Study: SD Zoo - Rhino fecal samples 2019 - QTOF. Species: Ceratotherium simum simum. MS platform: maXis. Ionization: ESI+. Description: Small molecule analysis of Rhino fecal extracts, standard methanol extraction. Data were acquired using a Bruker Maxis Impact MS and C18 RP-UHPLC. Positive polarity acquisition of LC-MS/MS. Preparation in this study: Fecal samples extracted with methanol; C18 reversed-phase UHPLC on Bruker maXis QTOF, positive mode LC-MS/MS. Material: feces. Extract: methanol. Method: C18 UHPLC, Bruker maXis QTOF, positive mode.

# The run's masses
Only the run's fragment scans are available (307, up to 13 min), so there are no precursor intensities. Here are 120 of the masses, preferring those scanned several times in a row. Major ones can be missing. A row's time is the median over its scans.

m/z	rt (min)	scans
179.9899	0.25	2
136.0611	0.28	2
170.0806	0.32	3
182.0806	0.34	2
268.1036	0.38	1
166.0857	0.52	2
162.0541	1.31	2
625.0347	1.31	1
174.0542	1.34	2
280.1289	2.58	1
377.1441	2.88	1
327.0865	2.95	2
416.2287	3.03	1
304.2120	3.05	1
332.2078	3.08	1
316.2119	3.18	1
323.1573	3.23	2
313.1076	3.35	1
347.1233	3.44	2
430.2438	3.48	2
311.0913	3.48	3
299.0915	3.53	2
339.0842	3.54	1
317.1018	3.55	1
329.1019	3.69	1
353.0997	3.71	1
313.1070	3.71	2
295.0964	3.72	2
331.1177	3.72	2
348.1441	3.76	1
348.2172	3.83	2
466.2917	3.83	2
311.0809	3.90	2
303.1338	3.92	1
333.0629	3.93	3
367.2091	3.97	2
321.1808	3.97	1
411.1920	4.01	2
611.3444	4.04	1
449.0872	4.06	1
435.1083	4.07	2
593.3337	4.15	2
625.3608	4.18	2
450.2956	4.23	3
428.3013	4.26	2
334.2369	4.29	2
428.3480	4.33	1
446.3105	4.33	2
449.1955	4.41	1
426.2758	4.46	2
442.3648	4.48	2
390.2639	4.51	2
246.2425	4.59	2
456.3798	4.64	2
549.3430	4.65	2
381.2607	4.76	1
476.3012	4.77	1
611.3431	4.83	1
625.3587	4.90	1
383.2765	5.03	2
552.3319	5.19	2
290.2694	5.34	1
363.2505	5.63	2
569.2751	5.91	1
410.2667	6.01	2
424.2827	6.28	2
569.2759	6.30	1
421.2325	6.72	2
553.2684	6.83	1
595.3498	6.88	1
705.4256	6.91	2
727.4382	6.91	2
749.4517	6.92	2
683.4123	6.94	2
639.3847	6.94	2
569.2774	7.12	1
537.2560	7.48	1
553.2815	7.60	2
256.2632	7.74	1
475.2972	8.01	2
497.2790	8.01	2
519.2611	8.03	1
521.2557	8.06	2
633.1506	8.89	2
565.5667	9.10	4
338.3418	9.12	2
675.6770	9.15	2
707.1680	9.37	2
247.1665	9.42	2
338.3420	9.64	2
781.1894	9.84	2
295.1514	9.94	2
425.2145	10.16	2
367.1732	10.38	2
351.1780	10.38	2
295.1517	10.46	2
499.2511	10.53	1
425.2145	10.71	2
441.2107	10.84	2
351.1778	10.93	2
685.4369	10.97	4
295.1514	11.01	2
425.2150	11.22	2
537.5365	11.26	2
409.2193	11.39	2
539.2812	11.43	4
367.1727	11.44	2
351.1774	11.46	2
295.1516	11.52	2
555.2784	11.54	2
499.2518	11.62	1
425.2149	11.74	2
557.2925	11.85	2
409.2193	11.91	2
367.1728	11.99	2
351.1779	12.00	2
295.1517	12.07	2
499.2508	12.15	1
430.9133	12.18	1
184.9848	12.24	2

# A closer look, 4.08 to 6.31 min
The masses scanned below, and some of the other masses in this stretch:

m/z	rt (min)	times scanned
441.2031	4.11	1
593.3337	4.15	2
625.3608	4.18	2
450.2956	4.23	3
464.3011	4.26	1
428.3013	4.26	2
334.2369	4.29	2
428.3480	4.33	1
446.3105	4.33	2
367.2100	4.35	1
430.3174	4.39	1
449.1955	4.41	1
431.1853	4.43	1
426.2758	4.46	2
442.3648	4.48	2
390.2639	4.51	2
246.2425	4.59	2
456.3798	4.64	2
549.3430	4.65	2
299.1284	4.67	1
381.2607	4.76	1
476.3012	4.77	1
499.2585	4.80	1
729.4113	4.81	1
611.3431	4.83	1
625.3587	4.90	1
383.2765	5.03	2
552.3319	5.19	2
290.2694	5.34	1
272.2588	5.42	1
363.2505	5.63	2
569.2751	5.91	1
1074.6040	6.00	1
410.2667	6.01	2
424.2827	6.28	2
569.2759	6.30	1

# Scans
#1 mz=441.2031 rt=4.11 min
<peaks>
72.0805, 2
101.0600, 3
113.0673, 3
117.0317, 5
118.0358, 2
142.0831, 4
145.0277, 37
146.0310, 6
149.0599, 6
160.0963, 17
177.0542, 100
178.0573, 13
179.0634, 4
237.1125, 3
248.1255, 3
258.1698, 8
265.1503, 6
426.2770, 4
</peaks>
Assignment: Likely Diferuloyl putrescine, COc1cc(C=CC(=O)NCCCCNC(=O)C=Cc2ccc(O)c(OC)c2)ccc1O (C24H28N2O6, [M+H]+). Confidence 0.80. Likely class: Cinnamic acids and derivatives.
Annotated peaks:
m/z 117.0317 C8H5O+
m/z 145.0277 C9H5O2+
m/z 149.0599 C9H9O2+
m/z 160.0963 C7H14NO3+
m/z 177.0542 C10H9O3+ feruloyl acylium
Structure candidates for C24H28N2O6 [M+H]+, most likely first:
80% Diferuloyl putrescine, COc1cc(C=CC(=O)NCCCCNC(=O)C=Cc2ccc(O)c(OC)c2)ccc1O
20% none of these

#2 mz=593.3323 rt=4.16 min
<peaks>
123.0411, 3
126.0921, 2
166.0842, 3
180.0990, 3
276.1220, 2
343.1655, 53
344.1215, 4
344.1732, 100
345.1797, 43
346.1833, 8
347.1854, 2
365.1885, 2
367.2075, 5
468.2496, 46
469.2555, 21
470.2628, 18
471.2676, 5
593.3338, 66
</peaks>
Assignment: Ion C33H45N4O6+, likely [M+H]+ of C33H44N4O6; structure open. Confidence 0.86. Likely class: Tetrapyrroles and derivatives.
Annotated peaks:
m/z 344.1732 C22H22N3O+
m/z 345.1797 C19H25N2O4+
m/z 367.2075 C20H31O6+
m/z 593.3338 precursor
Structure candidates for C33H44N4O6 [M+H]+, most likely first:
12% CCC1=C(C)C(=O)NC1CC1=NC(=Cc2[nH]c(CC3NC(=O)C(CC)C3C)c(C)c2CCC(=O)O)C(CCC(=O)O)=C1C (in silico)
4% CCC=C(C)C(Cc1[nH]c(C=C2N=C(CC3NC(=O)C(C)=C3CC)C(C)=C2CCC(=O)O)c(CCC(=O)O)c1C)NC=O
84% none of these

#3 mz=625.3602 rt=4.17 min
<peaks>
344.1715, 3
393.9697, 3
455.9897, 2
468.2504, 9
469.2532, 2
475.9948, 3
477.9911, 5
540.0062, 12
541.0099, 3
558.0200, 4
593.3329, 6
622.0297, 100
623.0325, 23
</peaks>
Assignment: The ion is C34H49N4O7+. A better scan would help confirm this. Some main peaks are unassigned, so the spectrum may be mixed.

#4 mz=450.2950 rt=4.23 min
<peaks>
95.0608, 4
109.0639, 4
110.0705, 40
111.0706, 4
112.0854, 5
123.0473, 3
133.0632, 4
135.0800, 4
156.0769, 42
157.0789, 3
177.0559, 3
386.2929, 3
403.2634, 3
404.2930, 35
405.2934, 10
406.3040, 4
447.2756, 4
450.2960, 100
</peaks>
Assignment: Ion C24H40N3O5+, likely [M+H]+ of C24H39N3O5; structure open. Confidence 0.78. Likely class: Carboxylic acids and derivatives.
Annotated peaks:
m/z 95.0608 C5H7N2+
m/z 109.0639 C7H9O+
m/z 110.0705 C5H8N3+
m/z 112.0854 C5H10N3+
m/z 133.0632 C9H9O+
m/z 135.0800 C9H11O+
m/z 406.3040 C23H40N3O3+
m/z 450.2960 precursor

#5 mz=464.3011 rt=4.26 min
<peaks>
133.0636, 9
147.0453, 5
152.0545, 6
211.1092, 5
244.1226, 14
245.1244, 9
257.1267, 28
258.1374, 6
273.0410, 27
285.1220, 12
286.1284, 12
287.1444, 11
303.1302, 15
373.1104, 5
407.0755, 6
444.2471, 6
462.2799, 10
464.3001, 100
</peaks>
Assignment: Tentative composition C26H42NO6+. A better scan would help confirm this.

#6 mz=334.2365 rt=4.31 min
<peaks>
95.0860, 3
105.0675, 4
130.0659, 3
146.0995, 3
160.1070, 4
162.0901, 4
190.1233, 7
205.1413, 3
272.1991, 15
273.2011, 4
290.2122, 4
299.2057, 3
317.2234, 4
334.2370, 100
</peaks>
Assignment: The ion is C20H32NO3+. A better scan would help confirm this.

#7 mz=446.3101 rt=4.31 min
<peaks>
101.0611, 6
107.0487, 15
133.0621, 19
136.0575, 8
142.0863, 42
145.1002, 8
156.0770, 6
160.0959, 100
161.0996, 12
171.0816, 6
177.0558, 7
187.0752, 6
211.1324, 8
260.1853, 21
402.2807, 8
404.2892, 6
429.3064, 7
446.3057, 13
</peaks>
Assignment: Low-mass fragments fit 145.1002 C11H13+, 142.0863 C7H12NO2+. No confident formula. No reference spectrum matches.

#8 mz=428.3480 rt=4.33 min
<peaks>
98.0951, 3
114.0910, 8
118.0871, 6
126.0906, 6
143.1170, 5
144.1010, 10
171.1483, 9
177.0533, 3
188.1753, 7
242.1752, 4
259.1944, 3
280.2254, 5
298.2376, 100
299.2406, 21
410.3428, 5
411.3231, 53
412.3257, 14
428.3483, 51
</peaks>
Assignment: Tentative composition C23H46N3O4+. Confidence 0.82.
Annotated peaks:
m/z 114.0910 C6H12NO+
m/z 126.0906 C7H12NO+
m/z 143.1170 C7H15N2O+
m/z 144.1010 C7H14NO2+
m/z 171.1483 C9H19N2O+
m/z 188.1753 C9H22N3O+
m/z 242.1752 C13H24NO3+
m/z 280.2254 C17H30NO2+
m/z 298.2376 C17H32NO3+
m/z 428.3483 precursor
Structure candidates for C23H45N3O4 [M+H]+, most likely first:
18% CC(=O)NCCCCNCCCNC(=O)CCCCCCCCCCCCC(=O)O (in silico)
82% none of these

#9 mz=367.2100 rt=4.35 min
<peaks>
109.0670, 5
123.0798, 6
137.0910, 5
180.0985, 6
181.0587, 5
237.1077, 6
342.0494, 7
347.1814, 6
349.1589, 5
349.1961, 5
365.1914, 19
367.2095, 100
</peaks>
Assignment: Tentative composition C18H32NaO6+. A better scan would help confirm this.

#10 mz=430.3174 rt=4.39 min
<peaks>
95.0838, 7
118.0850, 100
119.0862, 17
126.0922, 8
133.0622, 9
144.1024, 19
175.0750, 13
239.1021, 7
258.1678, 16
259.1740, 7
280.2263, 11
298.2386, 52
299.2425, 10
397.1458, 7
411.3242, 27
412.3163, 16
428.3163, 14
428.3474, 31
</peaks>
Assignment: Low-mass fragments fit 118.0850 C5H12NO2+. No confident formula. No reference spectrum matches.

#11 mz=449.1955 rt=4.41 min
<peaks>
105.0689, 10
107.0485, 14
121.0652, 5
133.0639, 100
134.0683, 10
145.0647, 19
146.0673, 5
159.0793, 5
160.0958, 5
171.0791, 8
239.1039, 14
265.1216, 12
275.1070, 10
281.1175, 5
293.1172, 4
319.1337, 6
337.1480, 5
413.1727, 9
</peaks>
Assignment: Ion C27H29O6+, likely [M+H]+ of C27H28O6; structure open. Confidence 0.87.
Annotated peaks:
m/z 105.0689 C8H9+
m/z 107.0485 C7H7O+
m/z 121.0652 C8H9O+
m/z 133.0639 C9H9O+
m/z 145.0647 C10H9O+
m/z 159.0793 C11H11O+
m/z 171.0791 C12H11O+
m/z 239.1039 C16H15O2+
m/z 265.1216 C18H17O2+
m/z 275.1070 C19H15O2+
m/z 281.1175 C18H17O3+
m/z 293.1172 C19H17O3+
m/z 413.1727 C27H25O4+

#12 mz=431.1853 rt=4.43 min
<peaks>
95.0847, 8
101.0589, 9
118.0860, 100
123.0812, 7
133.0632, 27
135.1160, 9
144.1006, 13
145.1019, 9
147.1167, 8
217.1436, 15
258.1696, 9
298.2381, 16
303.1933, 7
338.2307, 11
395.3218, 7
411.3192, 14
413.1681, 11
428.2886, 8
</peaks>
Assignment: The ion is C27H27O5+. Another ion of the same compound would help confirm this. Some main peaks are unassigned, so the spectrum may be mixed.

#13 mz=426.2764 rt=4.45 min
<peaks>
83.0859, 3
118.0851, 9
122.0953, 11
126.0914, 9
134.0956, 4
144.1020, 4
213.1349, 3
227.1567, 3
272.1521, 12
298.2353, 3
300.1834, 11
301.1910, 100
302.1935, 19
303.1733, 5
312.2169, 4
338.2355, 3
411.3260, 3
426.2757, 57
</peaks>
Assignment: Tentative composition C25H36N3O3+. Confidence 0.69.
Annotated peaks:
m/z 118.0851 C5H12NO2+
m/z 122.0953 C8H12N+
m/z 126.0914 C7H12NO+
m/z 144.1020 C7H14NO2+
m/z 303.1733 C22H23O+
m/z 426.2757 precursor

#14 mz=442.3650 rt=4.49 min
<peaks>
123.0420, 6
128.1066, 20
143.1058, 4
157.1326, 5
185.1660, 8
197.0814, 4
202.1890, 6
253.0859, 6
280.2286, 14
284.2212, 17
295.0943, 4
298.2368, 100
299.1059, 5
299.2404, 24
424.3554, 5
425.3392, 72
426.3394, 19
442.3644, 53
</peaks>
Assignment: Ion C24H48N3O4+, likely [M+H]+ of C24H47N3O4; structure open. Confidence 0.84. Likely class: Fatty Acyls.
Annotated peaks:
m/z 128.1066 C7H14NO+
m/z 143.1058 C8H15O2+
m/z 157.1326 C8H17N2O+
m/z 202.1890 C10H24N3O+
m/z 284.2212 C16H30NO3+
m/z 298.2368 C17H32NO3+
m/z 442.3644 precursor

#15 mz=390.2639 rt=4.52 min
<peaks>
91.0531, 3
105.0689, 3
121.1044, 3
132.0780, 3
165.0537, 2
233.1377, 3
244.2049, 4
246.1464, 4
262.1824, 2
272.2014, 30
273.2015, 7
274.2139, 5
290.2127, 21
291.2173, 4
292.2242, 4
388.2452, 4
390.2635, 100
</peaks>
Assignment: Ion C23H36NO4+, likely [M+H]+ of C23H35NO4; structure open. Confidence 0.78.
Annotated peaks:
m/z 91.0531 C7H7+
m/z 105.0689 C8H9+
m/z 165.0537 C9H9O3+
m/z 244.2049 C17H26N+
m/z 246.1464 C15H20NO2+
m/z 272.2014 C18H26NO+
m/z 274.2139 C18H28NO+
m/z 292.2242 C18H30NO2+
m/z 390.2635 precursor

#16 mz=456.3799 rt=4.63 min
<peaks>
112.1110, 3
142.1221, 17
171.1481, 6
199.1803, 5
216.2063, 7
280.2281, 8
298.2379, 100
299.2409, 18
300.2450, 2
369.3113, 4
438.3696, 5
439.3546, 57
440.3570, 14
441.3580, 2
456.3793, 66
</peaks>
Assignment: Ion C25H50N3O4+, likely [M+H]+ of C25H49N3O4; structure open. Confidence 0.86. Likely class: Fatty Acyls.
Annotated peaks:
m/z 142.1221 C8H16NO+
m/z 171.1481 C9H19N2O+
m/z 199.1803 C11H23N2O+
m/z 216.2063 C11H26N3O+
m/z 298.2379 C17H32NO3+
m/z 438.3696 C25H48N3O3+
m/z 456.3793 precursor

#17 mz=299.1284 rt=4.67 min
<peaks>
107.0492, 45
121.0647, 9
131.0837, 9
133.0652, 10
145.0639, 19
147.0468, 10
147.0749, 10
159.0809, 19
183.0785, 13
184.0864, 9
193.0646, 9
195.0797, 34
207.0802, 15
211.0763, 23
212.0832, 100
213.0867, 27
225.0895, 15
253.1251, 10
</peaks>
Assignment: Low-mass fragments fit 121.0647 C8H9O+, 107.0492 C7H7O+. No confident formula. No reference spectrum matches.

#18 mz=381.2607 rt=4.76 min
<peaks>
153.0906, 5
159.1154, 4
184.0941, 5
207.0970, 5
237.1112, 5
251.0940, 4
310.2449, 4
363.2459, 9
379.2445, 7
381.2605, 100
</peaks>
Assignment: Tentative composition C20H38NaO5+. A better scan would help confirm this. Confidence 0.77.
Annotated peaks:
m/z 153.0906 C9H13O2+
m/z 159.1154 C12H15+
m/z 207.0970 C10H16NaO3+
m/z 363.2459 C20H36NaO4+
m/z 381.2605 precursor

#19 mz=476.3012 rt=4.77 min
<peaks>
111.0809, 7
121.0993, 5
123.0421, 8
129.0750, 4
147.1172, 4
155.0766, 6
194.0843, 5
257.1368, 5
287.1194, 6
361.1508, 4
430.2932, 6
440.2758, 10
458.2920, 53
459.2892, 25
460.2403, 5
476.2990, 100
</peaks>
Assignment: The ion is C27H42NO6+. A better scan would help confirm this.

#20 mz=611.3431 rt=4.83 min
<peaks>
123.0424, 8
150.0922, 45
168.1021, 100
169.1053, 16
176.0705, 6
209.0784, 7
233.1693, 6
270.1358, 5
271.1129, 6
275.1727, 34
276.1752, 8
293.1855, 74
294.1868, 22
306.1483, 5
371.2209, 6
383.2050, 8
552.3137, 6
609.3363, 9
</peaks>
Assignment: Ion C33H47N4O7+, likely [M+H]+ of C33H46N4O7; structure open. Confidence 0.79. Likely class: Tetrapyrroles and derivatives. A better scan would help confirm this.
Annotated peaks:
m/z 123.0424 C7H7O2+
m/z 168.1021 C9H14NO2+
m/z 176.0705 C10H10NO2+
m/z 275.1727 C16H23N2O2+
m/z 293.1855 C16H25N2O3+
m/z 306.1483 C20H20NO2+

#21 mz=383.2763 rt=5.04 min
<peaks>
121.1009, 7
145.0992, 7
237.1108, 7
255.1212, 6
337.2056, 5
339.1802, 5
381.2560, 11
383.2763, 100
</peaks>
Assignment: Tentative composition C22H39O5+. A better scan would help confirm this.

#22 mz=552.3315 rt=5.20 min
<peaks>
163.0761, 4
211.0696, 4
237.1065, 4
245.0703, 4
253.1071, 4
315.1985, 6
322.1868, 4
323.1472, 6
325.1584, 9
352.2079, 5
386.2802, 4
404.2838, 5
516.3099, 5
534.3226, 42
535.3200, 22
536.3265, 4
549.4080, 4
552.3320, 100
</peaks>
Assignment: Tentative composition C33H46NO6+. A better scan would help confirm this.

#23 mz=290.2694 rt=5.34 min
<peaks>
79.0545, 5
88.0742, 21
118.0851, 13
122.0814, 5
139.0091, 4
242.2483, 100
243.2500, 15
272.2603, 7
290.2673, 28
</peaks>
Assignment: Ion C16H36NO3+, likely [M+H]+ of C16H35NO3; structure open.

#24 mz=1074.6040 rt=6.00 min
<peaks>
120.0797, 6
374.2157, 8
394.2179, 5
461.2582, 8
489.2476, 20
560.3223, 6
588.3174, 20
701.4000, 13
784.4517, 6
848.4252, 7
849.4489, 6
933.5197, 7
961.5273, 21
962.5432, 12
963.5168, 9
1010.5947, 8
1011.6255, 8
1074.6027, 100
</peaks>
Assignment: Ion C56H84N9O10S+, likely [M+H]+ of C56H83N9O10S; structure open. Confidence 0.75. Likely class: Carboxylic acids and derivatives.
Annotated peaks:
m/z 120.0797 C8H10N+
m/z 1011.6255 C56H83N8O9+
m/z 1074.6027 precursor
Structure candidates for C56H83N9O10S [M+H]+, most likely first:
48% CCC(C)C1N=C(O)C(CC(C)C)N=C(O)C(CC[S+](C)[O-])N=C(O)C(C(C)CC)N=C(O)C(C(C)C)N=C(O)C(Cc2ccccc2)N=C(O)C(Cc2ccccc2)N=C(O)C2CCCN2C(=O)C2CCCN2C1=O
14% Cyclolinopeptide C, CCC(C)C1NC(=O)C(CC[S+](C)[O-])NC(=O)C(C(C)CC)NC(=O)C(C(C)C)NC(=O)C(Cc2ccccc2)NC(=O)C(Cc2ccccc2)NC(=O)C2CCCN2C(=O)C2CCCN2C(=O)C(C(C)CC)NC1=O
38% none of these

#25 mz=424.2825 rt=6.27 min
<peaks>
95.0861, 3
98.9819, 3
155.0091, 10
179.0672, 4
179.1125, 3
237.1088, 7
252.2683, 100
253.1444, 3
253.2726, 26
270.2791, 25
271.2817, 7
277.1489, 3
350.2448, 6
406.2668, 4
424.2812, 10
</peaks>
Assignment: Ion C20H43NO6P+, likely [M+H]+ of C20H42NO6P; structure open. Confidence 0.88. Likely class: Glycerophospholipids.
Annotated peaks:
m/z 155.0091 C3H8O5P+
m/z 252.2683 C17H34N+
m/z 270.2791 C17H36NO+
m/z 350.2448 C17H37NO4P+
m/z 424.2812 precursor

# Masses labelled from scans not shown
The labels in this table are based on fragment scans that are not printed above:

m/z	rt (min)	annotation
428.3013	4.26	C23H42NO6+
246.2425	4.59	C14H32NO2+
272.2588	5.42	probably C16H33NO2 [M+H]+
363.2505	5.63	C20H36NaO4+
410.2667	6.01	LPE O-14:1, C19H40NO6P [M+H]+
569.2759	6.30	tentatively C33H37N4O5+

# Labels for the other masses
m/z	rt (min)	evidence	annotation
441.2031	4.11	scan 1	likely Diferuloyl putrescine, C24H28N2O6 [M+H]+
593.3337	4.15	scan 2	probably C33H44N4O6 [M+H]+
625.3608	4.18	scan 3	probably C34H49N4O7+ (the spectrum may be mixed)
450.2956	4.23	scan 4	probably C24H39N3O5 [M+H]+
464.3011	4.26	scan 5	tentatively C26H42NO6+
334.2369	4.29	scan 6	probably C20H32NO3+
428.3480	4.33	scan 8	tentatively C23H46N3O4+
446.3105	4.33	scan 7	unknown
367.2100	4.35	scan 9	tentatively C18H32NaO6+
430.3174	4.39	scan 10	unknown
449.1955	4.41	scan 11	probably C27H28O6 [M+H]+
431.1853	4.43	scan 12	probably C27H27O5+ (the spectrum may be mixed)
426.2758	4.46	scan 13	tentatively C25H36N3O3+
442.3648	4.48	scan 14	probably C24H47N3O4 [M+H]+
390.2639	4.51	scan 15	probably C23H35NO4 [M+H]+
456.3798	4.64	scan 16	probably C25H49N3O4 [M+H]+
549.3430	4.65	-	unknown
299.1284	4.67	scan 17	unknown
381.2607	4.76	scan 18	tentatively C20H38NaO5+
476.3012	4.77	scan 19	probably C27H42NO6+
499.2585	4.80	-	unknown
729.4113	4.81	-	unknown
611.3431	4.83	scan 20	probably C33H46N4O7 [M+H]+
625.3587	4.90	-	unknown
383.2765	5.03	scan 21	tentatively C22H39O5+
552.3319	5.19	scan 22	tentatively C33H46NO6+
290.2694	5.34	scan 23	probably C16H35NO3 [M+H]+
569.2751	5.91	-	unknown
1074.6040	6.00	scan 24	probably C56H83N9O10S [M+H]+
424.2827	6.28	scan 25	probably C20H42NO6P [M+H]+